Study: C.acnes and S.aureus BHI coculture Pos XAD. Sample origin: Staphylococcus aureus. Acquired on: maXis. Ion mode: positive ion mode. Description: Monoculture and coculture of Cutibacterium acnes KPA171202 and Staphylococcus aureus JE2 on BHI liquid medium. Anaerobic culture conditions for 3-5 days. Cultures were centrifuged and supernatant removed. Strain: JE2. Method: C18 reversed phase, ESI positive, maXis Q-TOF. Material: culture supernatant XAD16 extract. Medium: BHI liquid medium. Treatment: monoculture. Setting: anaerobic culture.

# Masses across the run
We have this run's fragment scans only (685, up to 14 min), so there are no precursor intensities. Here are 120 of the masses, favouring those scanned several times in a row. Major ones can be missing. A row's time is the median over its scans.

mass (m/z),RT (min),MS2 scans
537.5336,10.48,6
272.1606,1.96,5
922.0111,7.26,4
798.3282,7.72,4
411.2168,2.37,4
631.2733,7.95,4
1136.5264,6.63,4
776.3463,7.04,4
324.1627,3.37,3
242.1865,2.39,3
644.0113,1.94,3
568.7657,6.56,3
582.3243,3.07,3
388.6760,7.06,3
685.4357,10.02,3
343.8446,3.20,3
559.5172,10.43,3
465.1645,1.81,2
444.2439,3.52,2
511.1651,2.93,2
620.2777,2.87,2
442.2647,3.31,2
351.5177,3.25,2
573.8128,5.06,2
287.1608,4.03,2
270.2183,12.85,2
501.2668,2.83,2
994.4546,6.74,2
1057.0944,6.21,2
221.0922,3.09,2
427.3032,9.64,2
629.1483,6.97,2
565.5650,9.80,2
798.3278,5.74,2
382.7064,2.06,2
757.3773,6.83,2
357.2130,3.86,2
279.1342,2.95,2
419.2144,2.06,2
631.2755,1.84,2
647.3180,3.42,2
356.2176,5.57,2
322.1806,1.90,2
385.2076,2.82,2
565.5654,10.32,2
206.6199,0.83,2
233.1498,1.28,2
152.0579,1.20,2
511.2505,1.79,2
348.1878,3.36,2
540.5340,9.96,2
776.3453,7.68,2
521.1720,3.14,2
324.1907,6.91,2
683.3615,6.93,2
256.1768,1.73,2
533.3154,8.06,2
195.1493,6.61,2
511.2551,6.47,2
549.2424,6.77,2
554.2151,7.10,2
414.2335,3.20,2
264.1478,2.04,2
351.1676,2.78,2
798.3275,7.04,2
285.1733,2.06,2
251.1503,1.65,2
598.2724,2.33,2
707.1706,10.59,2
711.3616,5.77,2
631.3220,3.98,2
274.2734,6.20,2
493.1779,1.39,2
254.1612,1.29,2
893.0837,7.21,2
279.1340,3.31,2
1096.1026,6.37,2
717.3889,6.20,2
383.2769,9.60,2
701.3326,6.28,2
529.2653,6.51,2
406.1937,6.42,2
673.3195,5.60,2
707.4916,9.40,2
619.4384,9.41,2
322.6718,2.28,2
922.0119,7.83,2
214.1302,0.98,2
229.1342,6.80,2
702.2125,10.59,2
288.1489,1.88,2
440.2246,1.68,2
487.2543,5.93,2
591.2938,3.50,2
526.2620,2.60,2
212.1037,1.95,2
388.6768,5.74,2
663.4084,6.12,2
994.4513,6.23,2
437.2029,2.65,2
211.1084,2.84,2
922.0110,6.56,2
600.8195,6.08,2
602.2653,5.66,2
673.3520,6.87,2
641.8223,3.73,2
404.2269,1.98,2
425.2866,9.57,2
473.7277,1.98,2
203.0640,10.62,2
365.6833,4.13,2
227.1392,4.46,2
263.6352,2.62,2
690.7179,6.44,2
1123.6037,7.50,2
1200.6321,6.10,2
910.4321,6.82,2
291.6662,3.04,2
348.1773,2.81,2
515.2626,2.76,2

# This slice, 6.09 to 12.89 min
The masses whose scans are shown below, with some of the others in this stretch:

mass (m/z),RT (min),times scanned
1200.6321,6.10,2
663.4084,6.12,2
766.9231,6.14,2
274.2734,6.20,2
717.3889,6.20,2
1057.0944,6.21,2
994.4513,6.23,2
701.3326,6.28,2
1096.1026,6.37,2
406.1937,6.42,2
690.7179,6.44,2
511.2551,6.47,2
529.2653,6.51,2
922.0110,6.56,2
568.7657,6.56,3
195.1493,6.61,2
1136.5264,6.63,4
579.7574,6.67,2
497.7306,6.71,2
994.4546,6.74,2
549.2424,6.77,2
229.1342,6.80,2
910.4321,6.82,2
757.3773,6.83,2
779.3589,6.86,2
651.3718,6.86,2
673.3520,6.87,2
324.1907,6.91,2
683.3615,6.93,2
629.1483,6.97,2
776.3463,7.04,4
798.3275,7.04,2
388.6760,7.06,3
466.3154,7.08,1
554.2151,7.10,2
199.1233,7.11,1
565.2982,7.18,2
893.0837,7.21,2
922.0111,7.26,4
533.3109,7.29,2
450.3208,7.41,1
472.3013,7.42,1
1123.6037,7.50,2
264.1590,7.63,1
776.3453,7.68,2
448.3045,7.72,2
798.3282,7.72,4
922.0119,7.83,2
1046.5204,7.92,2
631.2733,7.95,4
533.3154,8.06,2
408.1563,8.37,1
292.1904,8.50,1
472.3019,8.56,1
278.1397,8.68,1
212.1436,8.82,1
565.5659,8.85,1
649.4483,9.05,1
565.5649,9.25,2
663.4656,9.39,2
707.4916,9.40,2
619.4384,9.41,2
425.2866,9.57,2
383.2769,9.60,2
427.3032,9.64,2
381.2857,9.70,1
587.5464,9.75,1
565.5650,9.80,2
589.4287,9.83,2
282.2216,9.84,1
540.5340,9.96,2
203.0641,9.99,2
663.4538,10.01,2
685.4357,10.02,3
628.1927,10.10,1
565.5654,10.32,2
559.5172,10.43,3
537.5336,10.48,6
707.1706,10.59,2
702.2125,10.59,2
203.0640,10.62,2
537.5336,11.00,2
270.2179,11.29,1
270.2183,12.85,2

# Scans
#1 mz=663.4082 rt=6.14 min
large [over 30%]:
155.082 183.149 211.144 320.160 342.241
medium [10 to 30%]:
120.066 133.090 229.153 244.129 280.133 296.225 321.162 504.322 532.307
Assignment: Likely formula C33H54N6O8 ([M+H]+, ion C33H55N6O8+). (p = 0.89). Likely class: Polypeptides. This scan alone may not settle the call.
Peak assignments: 504.322 C31H42N3O3+; 342.241 C22H32NO2+; 320.160 C16H22N3O4+; 296.225 C20H28N2+•; 280.133 C18H18NO2+; 244.129 C10H18N3O4+; 211.144 C11H19N2O2+; 183.149 C10H19N2O+

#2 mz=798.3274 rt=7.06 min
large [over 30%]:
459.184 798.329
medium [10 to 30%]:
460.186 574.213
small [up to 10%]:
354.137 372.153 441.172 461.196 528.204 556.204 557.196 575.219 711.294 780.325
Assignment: Likely formula C35H49N7O13 ([M+Na]+, ion C35H49N7NaO13+). (p = 0.89) Likely class: Polypeptides. This ion alone may not settle the call.

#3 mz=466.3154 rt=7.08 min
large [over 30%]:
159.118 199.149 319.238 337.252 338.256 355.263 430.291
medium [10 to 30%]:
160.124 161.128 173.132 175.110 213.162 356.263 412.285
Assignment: Composition C26H44NO6+; not identified further. This scan alone may not settle the call.

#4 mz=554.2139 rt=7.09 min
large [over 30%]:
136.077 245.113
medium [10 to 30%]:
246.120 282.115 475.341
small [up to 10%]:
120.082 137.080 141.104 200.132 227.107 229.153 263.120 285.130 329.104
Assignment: Ion formula probably C28H32N3O9+. This scan alone may not settle the call. (p = 0.73).
Peak assignments: 282.115 C20H14N2+•; 245.113 C10H17N2O5+; 229.153 C11H21N2O3+; 227.107 C15H15O2+

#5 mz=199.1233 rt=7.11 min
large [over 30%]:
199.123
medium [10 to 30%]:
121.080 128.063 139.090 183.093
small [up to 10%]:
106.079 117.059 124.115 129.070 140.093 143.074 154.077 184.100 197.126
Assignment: Composition C13H15N2+; not identified further. This scan alone may not settle the call.

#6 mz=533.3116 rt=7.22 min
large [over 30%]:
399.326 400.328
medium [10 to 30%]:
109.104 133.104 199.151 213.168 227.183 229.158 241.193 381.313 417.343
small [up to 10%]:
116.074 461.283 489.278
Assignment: Likely formula C27H48O8S ([M+H]+, ion C27H49O8S+). (p = 0.81). Likely class: Steroids and steroid derivatives.
Peak assignments: 399.326 C24H47O2S+; 241.193 C18H25+; 229.158 C16H21O+; 227.183 C14H27S+; 213.168 C13H25S+; 199.151 C12H23S+; 133.104 C7H17S+
Chance of each structure for C27H48O8S [M+H]+: 5b-Cyprinol sulfate, CC(CCCC(CO)COS(=O)(=O)O)C1CCC2C3C(O)CC4CC(O)CCC4(C)C3CC(O)C12C 0.14; CC(C)C(O)CCC(C)C1CC(OS(=O)(=O)O)C2C3CC(O)C4(O)CC(O)CCC4(C)C3CCC12C 0.10; CC(CCCC(CO)COS(=O)(=O)O)C1CCC2C3C(O)CC4CC(O)CCC4(C)C3C(O)CC12C 0.03; something else 0.73

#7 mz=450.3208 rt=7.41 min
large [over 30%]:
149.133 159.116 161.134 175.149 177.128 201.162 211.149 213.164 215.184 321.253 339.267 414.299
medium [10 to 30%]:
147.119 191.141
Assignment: Composition C26H44NO5+; not identified further. This scan alone may not settle the call.

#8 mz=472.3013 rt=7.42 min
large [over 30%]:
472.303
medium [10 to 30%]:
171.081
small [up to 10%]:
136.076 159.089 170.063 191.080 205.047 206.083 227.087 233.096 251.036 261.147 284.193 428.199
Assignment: Composition C26H43NNaO5+; not identified further. This ion alone may not settle the call.

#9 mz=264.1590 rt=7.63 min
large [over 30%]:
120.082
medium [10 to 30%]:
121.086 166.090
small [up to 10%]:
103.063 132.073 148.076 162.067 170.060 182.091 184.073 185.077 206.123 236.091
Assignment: Ion formula probably C15H22NO3+. The call may need more than this one scan. Much of the strong signal is not assigned to this ion.

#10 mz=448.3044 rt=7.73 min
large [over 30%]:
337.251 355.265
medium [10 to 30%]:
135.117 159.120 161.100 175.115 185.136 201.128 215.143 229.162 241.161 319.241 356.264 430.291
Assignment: Composition C26H42NO5+; not identified further. This scan alone may not settle the call.

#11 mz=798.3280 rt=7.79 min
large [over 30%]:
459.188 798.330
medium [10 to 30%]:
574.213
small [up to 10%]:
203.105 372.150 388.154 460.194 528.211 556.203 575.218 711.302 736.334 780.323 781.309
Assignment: Likely formula C35H49N7O13 ([M+Na]+, ion C35H49N7NaO13+). (p = 0.82) Likely class: Polypeptides. This ion alone may not settle the call.

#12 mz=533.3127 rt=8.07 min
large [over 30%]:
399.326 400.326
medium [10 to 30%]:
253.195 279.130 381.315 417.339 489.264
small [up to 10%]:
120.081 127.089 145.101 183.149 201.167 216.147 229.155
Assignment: Likely formula C27H48O8S ([M+H]+, ion C27H49O8S+). (p = 0.79). Likely class: Steroids and steroid derivatives.
Peak assignments: 417.339 C24H49O3S+; 399.326 C24H47O2S+; 381.315 C24H45OS+; 253.195 C19H25+; 201.167 C12H25S+; 145.101 C11H13+
Chance of each structure for C27H48O8S [M+H]+: CC(C)C(O)CCC(C)C1CC(OS(=O)(=O)O)C2C3CC(O)C4(O)CC(O)CCC4(C)C3CCC12C 0.20; 5b-Cyprinol sulfate, CC(CCCC(CO)COS(=O)(=O)O)C1CCC2C3C(O)CC4CC(O)CCC4(C)C3CC(O)C12C 0.05; CC(C)C(CCC(C)C1CC(O)C2C1(C)CCC1C3(C)CCC(O)CC3C(O)CC12O)OS(=O)(=O)O 0.04; something else 0.71

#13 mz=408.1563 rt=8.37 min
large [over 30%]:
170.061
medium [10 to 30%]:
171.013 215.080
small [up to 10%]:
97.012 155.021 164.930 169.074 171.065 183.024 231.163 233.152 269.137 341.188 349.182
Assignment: Ion formula probably C22H22N3O5+. This scan alone may not settle the call.

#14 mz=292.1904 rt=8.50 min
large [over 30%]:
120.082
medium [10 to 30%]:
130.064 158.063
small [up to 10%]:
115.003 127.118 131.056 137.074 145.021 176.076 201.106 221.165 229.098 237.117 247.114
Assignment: Composition C17H26NO3+; not identified further. This scan alone may not settle the call.

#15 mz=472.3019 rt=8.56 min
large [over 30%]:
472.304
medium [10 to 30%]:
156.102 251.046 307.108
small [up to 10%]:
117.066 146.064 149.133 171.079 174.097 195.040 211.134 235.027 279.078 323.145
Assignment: Ion formula probably C26H43NNaO5+. This scan alone may not settle the call.

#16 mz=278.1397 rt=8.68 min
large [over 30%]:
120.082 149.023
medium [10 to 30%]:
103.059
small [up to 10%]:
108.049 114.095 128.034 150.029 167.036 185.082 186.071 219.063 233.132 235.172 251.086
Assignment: Ion formula probably C15H20NO4+. (p = 0.86). Likely class: Carboxylic acids and derivatives. This scan alone may not settle the call.
Peak assignments: 149.023 C8H5O3+; 128.034 C5H6NO3+

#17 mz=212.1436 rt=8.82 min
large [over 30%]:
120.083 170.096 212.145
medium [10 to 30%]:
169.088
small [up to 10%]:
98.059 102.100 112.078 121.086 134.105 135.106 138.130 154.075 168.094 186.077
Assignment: Precursor loses C3H6 to 170.096. By mass alone: 170.096 C12H12N+. Formula: undetermined. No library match.

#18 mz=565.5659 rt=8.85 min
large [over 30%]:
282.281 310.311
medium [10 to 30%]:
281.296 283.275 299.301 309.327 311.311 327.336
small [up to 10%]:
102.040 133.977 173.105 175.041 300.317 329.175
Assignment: Composition C36H73N2O2+; not identified further. This scan alone may not settle the call.

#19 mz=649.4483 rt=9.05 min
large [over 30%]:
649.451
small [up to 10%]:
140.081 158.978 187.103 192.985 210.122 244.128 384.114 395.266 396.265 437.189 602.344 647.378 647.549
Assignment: Ion formula probably C32H66NaO11+. This ion alone may not settle the call.

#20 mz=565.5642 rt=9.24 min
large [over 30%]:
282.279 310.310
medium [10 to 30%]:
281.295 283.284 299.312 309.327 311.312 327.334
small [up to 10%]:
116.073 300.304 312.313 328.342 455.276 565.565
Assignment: [M+H]+ of C36H72N2O2; probably N-[2-(hexadecanoylamino)ethyl]octadecanamide, CCCCCCCCCCCCCCCCCC(=O)NCCNC(=O)CCCCCCCCCCCCCCC or a near isomer. (p = 0.71).
Peak assignments: 565.565 C36H73N2O2+ precursor; 327.334 C20H43N2O+; 310.310 C20H40NO+; 309.327 C20H41N2+; 282.279 C18H36NO+; 281.295 C18H37N2+

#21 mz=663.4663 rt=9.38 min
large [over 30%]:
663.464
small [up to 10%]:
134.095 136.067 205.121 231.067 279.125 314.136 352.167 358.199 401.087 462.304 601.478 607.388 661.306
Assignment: Ion formula probably C33H68NaO11+. This ion alone may not settle the call.

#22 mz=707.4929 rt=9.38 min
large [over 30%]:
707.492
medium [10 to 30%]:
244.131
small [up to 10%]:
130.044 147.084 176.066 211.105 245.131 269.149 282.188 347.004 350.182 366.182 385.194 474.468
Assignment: Ion formula probably C35H72NaO12+. This ion alone may not settle the call.

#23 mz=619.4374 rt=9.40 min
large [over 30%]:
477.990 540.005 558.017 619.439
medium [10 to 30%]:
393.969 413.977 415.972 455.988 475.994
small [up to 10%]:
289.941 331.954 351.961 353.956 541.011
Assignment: Ion formula probably C31H64NaO10+. This ion alone may not settle the call. Much of the strong signal is not assigned to this ion.

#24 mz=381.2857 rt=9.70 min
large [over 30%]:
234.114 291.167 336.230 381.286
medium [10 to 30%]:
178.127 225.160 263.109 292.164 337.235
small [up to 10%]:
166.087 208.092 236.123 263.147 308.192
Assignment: Ion formula probably C20H37N4O3+.

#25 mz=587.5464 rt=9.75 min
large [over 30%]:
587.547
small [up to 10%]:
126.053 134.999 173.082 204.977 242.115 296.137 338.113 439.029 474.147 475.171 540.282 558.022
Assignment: Composition C36H72N2NaO2+; not identified further. This ion alone may not settle the call.

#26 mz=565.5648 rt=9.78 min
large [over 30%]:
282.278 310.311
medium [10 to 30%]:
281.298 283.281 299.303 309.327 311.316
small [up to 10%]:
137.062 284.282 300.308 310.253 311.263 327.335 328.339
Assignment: [M+H]+ of C36H72N2O2; probably N-[2-(hexadecanoylamino)ethyl]octadecanamide, CCCCCCCCCCCCCCCCCC(=O)NCCNC(=O)CCCCCCCCCCCCCCC or a near isomer. (p = 0.73). Likely class: Fatty Acyls.
Peak assignments: 327.335 C20H43N2O+; 310.311 C20H40NO+; 309.327 C20H41N2+; 299.303 C18H39N2O+; 282.278 C18H36NO+

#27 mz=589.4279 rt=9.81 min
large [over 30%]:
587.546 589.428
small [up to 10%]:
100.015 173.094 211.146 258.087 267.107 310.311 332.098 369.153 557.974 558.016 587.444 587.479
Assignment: Ion formula probably C30H62NaO9+. This ion alone may not settle the call.

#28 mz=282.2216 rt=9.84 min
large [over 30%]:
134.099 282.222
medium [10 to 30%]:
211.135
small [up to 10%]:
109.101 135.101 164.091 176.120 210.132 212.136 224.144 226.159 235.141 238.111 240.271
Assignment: Composition C20H28N+; not identified further. This scan alone may not settle the call.

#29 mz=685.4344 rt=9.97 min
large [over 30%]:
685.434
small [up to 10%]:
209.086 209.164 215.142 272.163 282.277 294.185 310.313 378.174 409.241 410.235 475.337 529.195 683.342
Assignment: Composition C42H63NaO4P+; not identified further. This ion alone may not settle the call.

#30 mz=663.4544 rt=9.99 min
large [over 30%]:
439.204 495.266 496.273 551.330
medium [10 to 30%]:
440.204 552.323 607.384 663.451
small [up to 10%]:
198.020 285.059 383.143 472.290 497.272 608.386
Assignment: [M+H]+ of C42H63O4P, probably Tris(2,4-di-tert-butylphenyl)phosphate, CC(C)(C)c1ccc(OP(=O)(Oc2ccc(C(C)(C)C)cc2C(C)(C)C)Oc2ccc(C(C)(C)C)cc2C(C)(C)C)c(C(C)(C)C)c1. (p = 0.82). Likely class: Organic phosphoric acids and derivatives.
Peak assignments: 663.451 C42H64O4P+ precursor; 551.330 C34H48O4P+; 496.273 C30H41O4P+•; 495.266 C30H40O4P+; 439.204 C26H32O4P+
Chance of each structure for C42H63O4P [M+H]+: Tris(2,4-di-tert-butylphenyl)phosphate, CC(C)(C)c1ccc(OP(=O)(Oc2ccc(C(C)(C)C)cc2C(C)(C)C)Oc2ccc(C(C)(C)C)cc2C(C)(C)C)c(C(C)(C)C)c1 0.82; something else 0.18

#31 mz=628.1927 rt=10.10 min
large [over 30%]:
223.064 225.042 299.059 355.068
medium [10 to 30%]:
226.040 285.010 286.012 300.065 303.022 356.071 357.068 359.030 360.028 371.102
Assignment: Reads as siloxane background ion. (p = 0.95)

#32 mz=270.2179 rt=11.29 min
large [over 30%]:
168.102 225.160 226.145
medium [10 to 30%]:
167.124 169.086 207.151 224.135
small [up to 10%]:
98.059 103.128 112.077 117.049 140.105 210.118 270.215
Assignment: Ion formula probably C14H28N3O2+. The call may need more than this one scan. (p = 0.58).
Peak assignments: 270.215 C14H28N3O2+ precursor; 225.160 C12H21N2O2+ (loss of C2H7N); 168.102 C9H14NO2+; 98.059 C5H8NO+

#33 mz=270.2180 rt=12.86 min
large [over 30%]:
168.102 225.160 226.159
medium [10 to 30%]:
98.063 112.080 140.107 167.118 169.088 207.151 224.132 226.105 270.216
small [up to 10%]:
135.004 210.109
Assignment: Ion formula probably C14H28N3O2+. (p = 0.63). Likely class: Carboxylic acids and derivatives.
Peak assignments: 270.216 C14H28N3O2+ precursor; 225.160 C12H21N2O2+ (loss of C2H7N); 168.102 C9H14NO2+; 167.118 C9H15N2O+; 140.107 C8H14NO+

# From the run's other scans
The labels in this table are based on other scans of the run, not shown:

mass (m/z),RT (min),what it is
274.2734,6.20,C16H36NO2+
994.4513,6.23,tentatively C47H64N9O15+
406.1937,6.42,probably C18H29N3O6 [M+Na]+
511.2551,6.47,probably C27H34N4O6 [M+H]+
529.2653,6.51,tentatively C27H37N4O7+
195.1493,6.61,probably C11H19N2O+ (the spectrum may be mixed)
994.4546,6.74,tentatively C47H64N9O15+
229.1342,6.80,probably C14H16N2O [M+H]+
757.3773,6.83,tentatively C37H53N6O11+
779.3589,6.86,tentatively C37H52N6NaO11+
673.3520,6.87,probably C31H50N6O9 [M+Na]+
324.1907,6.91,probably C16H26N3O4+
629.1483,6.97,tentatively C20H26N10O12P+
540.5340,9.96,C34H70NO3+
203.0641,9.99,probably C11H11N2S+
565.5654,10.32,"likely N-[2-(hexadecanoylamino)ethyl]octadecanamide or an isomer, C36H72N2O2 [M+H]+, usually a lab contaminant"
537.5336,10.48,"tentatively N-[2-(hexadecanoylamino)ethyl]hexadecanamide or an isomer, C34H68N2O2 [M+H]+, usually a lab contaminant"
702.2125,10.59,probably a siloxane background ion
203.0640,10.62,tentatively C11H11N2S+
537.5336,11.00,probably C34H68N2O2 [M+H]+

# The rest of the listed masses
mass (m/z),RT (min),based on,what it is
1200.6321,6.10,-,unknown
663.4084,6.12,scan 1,probably C33H54N6O8 [M+H]+
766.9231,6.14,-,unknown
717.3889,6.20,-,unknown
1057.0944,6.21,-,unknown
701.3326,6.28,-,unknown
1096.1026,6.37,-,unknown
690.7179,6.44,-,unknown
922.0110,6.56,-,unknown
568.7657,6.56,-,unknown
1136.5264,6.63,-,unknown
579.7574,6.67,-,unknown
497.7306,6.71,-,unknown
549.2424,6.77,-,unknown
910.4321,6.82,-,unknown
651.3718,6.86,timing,probably [M+H]+ of the molecule that gives 673.3520 (C31H50N6O9)
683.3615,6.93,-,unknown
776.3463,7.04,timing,probably [M+H]+ of the molecule that gives 798.3275 (C35H49N7O13)
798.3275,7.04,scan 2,probably C35H49N7O13 [M+Na]+
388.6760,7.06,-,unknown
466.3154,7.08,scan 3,probably C26H44NO6+
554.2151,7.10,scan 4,tentatively C28H32N3O9+
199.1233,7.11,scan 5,probably C13H15N2+
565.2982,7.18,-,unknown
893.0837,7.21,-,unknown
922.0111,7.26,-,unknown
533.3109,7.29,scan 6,probably C27H48O8S [M+H]+
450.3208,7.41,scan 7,probably C26H44NO5+
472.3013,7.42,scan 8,probably C26H43NNaO5+
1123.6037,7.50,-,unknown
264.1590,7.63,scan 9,tentatively C15H22NO3+ (the spectrum may be mixed)
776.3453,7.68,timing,probably [M+H]+ of the molecule that gives 798.3282 (C35H49N7O13)
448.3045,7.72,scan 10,probably C26H42NO5+
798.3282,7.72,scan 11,probably C35H49N7O13 [M+Na]+
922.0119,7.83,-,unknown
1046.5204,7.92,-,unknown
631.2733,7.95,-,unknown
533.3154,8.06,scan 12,probably C27H48O8S [M+H]+
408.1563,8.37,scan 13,tentatively C22H22N3O5+
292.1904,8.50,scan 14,probably C17H26NO3+
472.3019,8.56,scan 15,tentatively C26H43NNaO5+
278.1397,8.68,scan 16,tentatively C15H20NO4+
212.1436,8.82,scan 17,unknown
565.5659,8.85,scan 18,probably C36H73N2O2+
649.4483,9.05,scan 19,tentatively C32H66NaO11+
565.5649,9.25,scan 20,"likely N-[2-(hexadecanoylamino)ethyl]octadecanamide or an isomer, C36H72N2O2 [M+H]+, usually a lab contaminant"
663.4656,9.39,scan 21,tentatively C33H68NaO11+
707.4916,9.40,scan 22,tentatively C35H72NaO12+
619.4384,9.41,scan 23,tentatively C31H64NaO10+ (the spectrum may be mixed)
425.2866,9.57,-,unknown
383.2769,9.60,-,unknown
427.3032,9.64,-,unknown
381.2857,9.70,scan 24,tentatively C20H37N4O3+
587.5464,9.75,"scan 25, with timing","probably [M+Na]+ of the molecule that gives 565.5650 (likely N-[2-(hexadecanoylamino)ethyl]octadecanamide or an isomer), usually a lab contaminant"
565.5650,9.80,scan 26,"likely N-[2-(hexadecanoylamino)ethyl]octadecanamide or an isomer, C36H72N2O2 [M+H]+, usually a lab contaminant"
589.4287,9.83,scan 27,tentatively C30H62NaO9+
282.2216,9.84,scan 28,probably C20H28N+
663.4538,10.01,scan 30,"likely Tris(2,4-di-tert-butylphenyl)phosphate, C42H63O4P [M+H]+, usually a lab contaminant"
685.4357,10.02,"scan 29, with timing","probably [M+Na]+ of the molecule that gives 663.4538 (likely Tris(2,4-di-tert-butylphenyl)phosphate), usually a lab contaminant"
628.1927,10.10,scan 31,probably a siloxane background ion
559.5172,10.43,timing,"probably [M+Na]+ of the molecule that gives 537.5336 (tentatively N-[2-(hexadecanoylamino)ethyl]hexadecanamide or an isomer), usually a lab contaminant"
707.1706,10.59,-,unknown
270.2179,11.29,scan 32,tentatively C14H28N3O2+
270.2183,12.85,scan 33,tentatively C14H28N3O2+

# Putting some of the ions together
- At 6.87 min, 2 masses probably come from one molecule, C31H50N6O9: 673.3520 [M+Na]+ and 651.3718 [M+H]+.
- At 7.04 min, 2 masses probably come from one molecule, C35H49N7O13: 798.3275 [M+Na]+ and 776.3463 [M+H]+.
- At 7.72 min, 2 masses probably come from one molecule, C35H49N7O13: 798.3282 [M+Na]+ and 776.3453 [M+H]+.
- At 9.80 min, 2 masses probably come from one molecule, likely N-[2-(hexadecanoylamino)ethyl]octadecanamide or an isomer (C36H72N2O2), usually a lab contaminant: 565.5650 [M+H]+ and 587.5464 [M+Na]+.
- At 10.01 min, 2 masses probably come from one molecule, likely Tris(2,4-di-tert-butylphenyl)phosphate (C42H63O4P), usually a lab contaminant: 663.4538 [M+H]+ and 685.4357 [M+Na]+.
- At 10.48 min, 2 masses probably come from one molecule, tentatively N-[2-(hexadecanoylamino)ethyl]hexadecanamide or an isomer (C34H68N2O2), usually a lab contaminant: 537.5336 [M+H]+ and 559.5172 [M+Na]+.